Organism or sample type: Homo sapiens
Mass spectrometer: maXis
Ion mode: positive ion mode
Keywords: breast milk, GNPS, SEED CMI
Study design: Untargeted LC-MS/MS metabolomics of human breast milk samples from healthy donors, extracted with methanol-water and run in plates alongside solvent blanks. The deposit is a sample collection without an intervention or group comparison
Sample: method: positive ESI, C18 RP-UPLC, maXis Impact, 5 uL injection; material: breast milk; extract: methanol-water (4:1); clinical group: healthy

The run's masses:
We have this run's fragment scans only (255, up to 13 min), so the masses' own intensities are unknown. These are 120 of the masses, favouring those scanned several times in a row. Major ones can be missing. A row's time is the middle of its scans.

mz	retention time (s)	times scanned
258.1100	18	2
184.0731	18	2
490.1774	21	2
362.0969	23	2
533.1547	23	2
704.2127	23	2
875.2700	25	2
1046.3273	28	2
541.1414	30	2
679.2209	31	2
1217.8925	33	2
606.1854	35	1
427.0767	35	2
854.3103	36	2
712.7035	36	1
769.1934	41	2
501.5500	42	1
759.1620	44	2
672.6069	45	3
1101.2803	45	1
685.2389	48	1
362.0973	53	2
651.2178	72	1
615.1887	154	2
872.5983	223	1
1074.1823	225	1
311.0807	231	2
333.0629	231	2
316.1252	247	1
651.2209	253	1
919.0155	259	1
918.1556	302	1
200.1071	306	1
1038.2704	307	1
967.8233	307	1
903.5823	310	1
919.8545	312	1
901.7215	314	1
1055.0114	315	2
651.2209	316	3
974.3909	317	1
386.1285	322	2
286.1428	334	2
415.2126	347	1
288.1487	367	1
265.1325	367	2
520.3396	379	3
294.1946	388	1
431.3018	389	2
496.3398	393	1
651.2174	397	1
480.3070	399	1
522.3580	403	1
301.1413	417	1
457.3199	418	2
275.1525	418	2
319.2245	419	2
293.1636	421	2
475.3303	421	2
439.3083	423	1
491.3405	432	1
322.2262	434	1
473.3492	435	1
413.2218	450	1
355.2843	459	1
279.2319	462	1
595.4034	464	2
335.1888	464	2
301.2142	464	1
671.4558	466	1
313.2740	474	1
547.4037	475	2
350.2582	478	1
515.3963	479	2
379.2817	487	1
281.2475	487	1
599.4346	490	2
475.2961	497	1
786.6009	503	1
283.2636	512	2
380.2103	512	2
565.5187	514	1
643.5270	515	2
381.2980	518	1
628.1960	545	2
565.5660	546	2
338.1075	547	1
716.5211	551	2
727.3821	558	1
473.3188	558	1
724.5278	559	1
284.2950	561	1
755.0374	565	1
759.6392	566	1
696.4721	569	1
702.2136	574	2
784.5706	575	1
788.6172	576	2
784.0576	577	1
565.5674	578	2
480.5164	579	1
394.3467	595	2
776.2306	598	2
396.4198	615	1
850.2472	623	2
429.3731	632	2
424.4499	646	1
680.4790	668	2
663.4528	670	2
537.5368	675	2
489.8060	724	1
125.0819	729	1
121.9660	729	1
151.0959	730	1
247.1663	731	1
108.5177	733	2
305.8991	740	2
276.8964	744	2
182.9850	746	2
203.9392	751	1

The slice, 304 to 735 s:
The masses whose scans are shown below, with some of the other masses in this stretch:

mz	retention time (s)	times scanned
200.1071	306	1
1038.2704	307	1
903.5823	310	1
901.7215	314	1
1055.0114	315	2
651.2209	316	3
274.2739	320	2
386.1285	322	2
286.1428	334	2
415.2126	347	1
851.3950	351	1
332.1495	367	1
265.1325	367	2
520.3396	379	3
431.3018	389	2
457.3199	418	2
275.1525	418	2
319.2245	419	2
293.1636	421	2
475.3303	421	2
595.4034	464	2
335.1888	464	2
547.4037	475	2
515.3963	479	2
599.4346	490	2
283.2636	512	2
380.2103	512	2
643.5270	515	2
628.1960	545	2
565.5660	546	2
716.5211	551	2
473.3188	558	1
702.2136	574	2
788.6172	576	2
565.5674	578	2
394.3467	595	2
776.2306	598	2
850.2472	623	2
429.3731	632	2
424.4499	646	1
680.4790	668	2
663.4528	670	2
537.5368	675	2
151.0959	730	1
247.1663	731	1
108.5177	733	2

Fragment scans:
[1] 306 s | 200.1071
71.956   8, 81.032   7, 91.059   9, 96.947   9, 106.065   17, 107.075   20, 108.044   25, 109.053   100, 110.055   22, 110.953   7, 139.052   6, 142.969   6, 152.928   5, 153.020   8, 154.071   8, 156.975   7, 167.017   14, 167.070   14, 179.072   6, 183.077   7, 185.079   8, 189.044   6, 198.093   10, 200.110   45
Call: C13H14NO+; most likely C13H13NO as [M+H]+. No structure assigned. Confidence 0.93. Class: Benzene and substituted derivatives. This scan alone may not settle the call.
Peak assignments: 109.053 C6H7NO+• | 108.044 C6H6NO+ | 106.065 C7H8N+

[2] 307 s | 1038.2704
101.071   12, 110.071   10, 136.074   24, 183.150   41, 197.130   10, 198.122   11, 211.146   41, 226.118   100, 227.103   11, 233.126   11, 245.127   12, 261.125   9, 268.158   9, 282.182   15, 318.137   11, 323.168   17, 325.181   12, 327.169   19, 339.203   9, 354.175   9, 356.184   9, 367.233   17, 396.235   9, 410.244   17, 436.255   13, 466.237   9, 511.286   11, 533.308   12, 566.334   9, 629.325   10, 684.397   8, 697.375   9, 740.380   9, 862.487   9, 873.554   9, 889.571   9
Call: Low-mass fragments fit 110.071 C5H8N3+, 101.071 C4H9N2O+. No confident formula. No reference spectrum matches.

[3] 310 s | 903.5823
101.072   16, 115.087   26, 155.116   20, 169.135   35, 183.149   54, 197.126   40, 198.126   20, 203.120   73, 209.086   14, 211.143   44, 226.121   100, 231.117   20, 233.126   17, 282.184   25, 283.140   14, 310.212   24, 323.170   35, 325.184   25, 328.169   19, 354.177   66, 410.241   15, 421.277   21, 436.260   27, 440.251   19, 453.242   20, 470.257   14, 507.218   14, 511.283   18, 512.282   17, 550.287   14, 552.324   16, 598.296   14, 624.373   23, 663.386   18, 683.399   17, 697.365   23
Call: Low-mass fragments fit 169.135 C9H17N2O+, 115.087 C5H11N2O+, 101.072 C4H9N2O+. No confident formula. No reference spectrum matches.

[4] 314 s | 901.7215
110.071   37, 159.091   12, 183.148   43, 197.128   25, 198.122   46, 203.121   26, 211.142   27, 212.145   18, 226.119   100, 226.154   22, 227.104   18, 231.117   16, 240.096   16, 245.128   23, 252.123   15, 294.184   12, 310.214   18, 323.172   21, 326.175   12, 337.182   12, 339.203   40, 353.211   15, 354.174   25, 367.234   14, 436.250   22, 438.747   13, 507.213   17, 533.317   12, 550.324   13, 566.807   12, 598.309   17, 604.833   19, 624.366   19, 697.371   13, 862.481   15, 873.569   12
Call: Low-mass fragments fit 159.091 C10H11N2+, 110.071 C5H8N3+. Possible markers: 110.071 (histidine immonium). No confident formula. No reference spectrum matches.

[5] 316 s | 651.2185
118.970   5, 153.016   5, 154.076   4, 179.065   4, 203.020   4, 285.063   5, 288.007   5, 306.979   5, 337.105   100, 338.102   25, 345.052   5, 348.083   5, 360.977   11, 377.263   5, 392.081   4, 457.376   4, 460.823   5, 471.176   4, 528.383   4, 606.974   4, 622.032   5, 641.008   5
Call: Tentative composition C36H36NaO10+. Another ion of the same compound would help confirm this. Confidence 0.53.
Peak assignments: 471.176 C27H28NaO6+ | 337.105 C18H18NaO5+ | 153.016 C5H6NaO4+

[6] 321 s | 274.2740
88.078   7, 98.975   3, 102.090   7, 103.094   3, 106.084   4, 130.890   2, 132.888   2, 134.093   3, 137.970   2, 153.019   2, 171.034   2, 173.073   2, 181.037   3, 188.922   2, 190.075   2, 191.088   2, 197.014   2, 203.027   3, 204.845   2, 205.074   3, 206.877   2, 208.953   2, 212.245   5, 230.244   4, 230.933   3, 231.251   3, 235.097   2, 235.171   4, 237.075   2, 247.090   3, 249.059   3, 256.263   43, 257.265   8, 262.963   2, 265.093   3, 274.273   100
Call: Ion formula C16H36NO2+; adduct and structure open. Confidence 0.98.
Peak assignments: 274.273 C16H36NO2+ precursor | 256.263 C16H34NO+ | 102.090 C5H12NO+

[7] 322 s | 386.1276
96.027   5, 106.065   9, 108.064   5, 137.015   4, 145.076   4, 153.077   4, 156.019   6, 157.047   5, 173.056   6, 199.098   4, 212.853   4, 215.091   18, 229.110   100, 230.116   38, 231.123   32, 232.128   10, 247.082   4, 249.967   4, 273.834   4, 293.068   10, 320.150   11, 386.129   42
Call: C18H20N5O3S+; most likely C18H19N5O3S as [M+H]+. No structure assigned. Confidence 0.86.
Ranked candidates for C18H19N5O3S [M+H]+: COc1ccc(C)c(Nc2nccnc2NS(=O)(=O)c2cccc(N)c2)c1 0.34 | Nc1ccc(S(=O)(=O)Nc2nc3ccccc3nc2N2CCOCC2)cc1 0.03 | other 0.63
Peak assignments: 386.129 C18H20N5O3S+ precursor | 320.150 C18H18N5O+ | 293.068 C15H9N4O3+ | 247.082 C11H11N4O3+ | 229.110 C14H15NO2+• | 199.098 C11H11N4+ | 153.077 C6H9N4O+ | 145.076 C9H9N2+ | 106.065 C7H8N+

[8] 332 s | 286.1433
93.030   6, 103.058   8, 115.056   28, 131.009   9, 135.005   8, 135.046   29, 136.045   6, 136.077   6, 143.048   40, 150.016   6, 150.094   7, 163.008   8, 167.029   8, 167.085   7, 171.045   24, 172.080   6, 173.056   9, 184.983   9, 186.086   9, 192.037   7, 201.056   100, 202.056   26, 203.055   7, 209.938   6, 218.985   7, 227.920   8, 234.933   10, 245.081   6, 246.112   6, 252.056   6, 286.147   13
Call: Ion formula C17H20NO3+; adduct and structure open. This scan alone may not settle the call.

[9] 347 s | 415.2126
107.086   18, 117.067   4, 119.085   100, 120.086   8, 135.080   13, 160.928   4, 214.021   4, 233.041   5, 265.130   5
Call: Tentative composition C24H31O6+. Confidence 0.78.
Peak assignments: 135.080 C9H11O+ | 119.085 C9H11+ | 107.086 C8H11+

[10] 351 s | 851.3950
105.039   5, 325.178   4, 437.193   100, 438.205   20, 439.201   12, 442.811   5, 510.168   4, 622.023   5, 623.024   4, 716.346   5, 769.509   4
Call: Tentative composition C48H60NaO12+. This scan alone may not settle the call. Confidence 0.77.
Peak assignments: 438.205 C26H30O6+• | 437.193 C24H30NaO6+ | 325.178 C19H26NaO3+

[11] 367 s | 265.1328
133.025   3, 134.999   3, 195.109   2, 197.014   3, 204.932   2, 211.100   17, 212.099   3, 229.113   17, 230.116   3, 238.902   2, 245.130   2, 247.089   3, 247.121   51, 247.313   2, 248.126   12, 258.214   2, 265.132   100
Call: Tentative composition C17H17N2O+. This scan alone may not settle the call.

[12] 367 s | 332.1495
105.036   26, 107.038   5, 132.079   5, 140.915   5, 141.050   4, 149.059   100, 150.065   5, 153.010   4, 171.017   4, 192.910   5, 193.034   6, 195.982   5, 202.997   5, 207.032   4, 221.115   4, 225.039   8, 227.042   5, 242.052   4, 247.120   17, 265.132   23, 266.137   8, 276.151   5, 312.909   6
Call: Ion formula C18H22NO5+; adduct and structure open. Confidence 0.92.
Peak assignments: 265.132 C14H19NO4+• | 247.120 C14H17NO3+• | 149.059 C9H9O2+

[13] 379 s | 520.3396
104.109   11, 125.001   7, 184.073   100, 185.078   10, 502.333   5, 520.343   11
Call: C26H51NO7P+; most likely C26H50NO7P as [M+H]+. No structure assigned. This scan alone may not settle the call. Confidence 0.82.
Peak assignments: 520.343 C26H51NO7P+ precursor | 184.073 C5H15NO4P+

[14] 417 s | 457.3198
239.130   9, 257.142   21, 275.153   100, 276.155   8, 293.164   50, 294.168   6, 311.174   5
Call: Tentative formulas, best first: C24H46N2O4P+, score 0.11. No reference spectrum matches.

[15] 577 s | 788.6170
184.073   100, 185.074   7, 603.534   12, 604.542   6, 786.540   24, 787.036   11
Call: phosphatidylcholine; PC 36:1; C44H86NO8P; [M+H]+.
Peak assignments: 604.542 C35H75NO4P+ | 603.534 C39H71O4+ | 184.073 C5H15NO4P+

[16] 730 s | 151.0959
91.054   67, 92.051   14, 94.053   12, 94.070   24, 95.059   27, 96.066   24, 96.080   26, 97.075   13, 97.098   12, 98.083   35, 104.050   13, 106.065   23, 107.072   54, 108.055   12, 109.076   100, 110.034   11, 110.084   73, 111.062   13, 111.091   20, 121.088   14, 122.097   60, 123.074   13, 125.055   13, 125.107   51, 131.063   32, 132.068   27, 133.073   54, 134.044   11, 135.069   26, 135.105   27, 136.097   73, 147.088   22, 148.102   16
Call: Tentative composition C6H15O4+. This scan alone may not settle the call. Some main peaks are unassigned, so the spectrum may be mixed.

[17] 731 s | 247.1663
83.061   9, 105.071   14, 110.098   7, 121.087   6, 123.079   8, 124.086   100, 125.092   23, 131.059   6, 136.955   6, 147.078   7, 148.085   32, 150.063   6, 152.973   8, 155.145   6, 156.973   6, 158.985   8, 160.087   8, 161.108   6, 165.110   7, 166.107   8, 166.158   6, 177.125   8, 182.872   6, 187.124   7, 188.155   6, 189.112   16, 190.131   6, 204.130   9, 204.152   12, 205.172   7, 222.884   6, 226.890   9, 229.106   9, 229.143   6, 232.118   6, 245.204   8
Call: Ion formula C12H19N6+; adduct and structure open. This scan alone may not settle the call.

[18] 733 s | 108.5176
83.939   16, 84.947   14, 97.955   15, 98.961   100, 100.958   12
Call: Reads as inorganic or metal-containing ion. Confidence 0.80.

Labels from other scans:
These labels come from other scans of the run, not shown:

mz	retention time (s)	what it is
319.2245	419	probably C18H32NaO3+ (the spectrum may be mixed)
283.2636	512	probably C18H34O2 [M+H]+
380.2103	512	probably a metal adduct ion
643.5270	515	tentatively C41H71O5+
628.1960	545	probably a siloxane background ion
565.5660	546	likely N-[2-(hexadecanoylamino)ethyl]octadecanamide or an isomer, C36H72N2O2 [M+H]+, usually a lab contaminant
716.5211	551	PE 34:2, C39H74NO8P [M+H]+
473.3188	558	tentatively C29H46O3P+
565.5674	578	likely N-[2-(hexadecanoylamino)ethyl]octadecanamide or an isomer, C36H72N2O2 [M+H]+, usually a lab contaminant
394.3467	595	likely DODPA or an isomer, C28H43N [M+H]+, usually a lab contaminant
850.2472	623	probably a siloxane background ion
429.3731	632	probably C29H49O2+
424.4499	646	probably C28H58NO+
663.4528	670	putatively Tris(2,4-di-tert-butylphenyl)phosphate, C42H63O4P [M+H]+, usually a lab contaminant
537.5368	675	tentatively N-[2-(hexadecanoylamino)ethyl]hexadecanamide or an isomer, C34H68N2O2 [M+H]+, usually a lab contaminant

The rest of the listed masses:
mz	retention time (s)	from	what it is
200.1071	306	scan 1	probably C13H13NO [M+H]+
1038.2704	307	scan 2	unknown
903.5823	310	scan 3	unknown
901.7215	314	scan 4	unknown
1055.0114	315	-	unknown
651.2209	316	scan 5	tentatively C36H36NaO10+
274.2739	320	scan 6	C16H36NO2+
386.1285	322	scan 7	probably C18H19N5O3S [M+H]+
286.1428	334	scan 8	probably C17H20NO3+
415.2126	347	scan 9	tentatively C24H31O6+
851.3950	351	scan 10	tentatively C48H60NaO12+
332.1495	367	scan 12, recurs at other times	C18H22NO5+ (perhaps background, or a peak's tail)
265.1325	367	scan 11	tentatively C17H17N2O+
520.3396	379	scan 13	probably C26H50NO7P [M+H]+
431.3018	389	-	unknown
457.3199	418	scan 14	unknown
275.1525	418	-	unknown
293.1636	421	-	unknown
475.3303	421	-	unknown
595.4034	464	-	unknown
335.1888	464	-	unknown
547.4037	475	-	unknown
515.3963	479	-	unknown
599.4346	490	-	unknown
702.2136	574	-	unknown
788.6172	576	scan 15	PC 36:1, C44H86NO8P [M+H]+
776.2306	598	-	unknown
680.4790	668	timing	probably [M+NH4]+ of the molecule that gives 663.4528 (putatively Tris(2,4-di-tert-butylphenyl)phosphate), usually a lab contaminant
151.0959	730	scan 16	tentatively C6H15O4+ (the spectrum may be mixed)
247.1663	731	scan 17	probably C12H19N6+
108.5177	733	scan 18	probably an inorganic or metal-containing ion

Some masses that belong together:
- At 670 s, 2 masses probably come from one molecule, putatively Tris(2,4-di-tert-butylphenyl)phosphate (C42H63O4P), usually a lab contaminant: 663.4528 [M+H]+ and 680.4790 [M+NH4]+.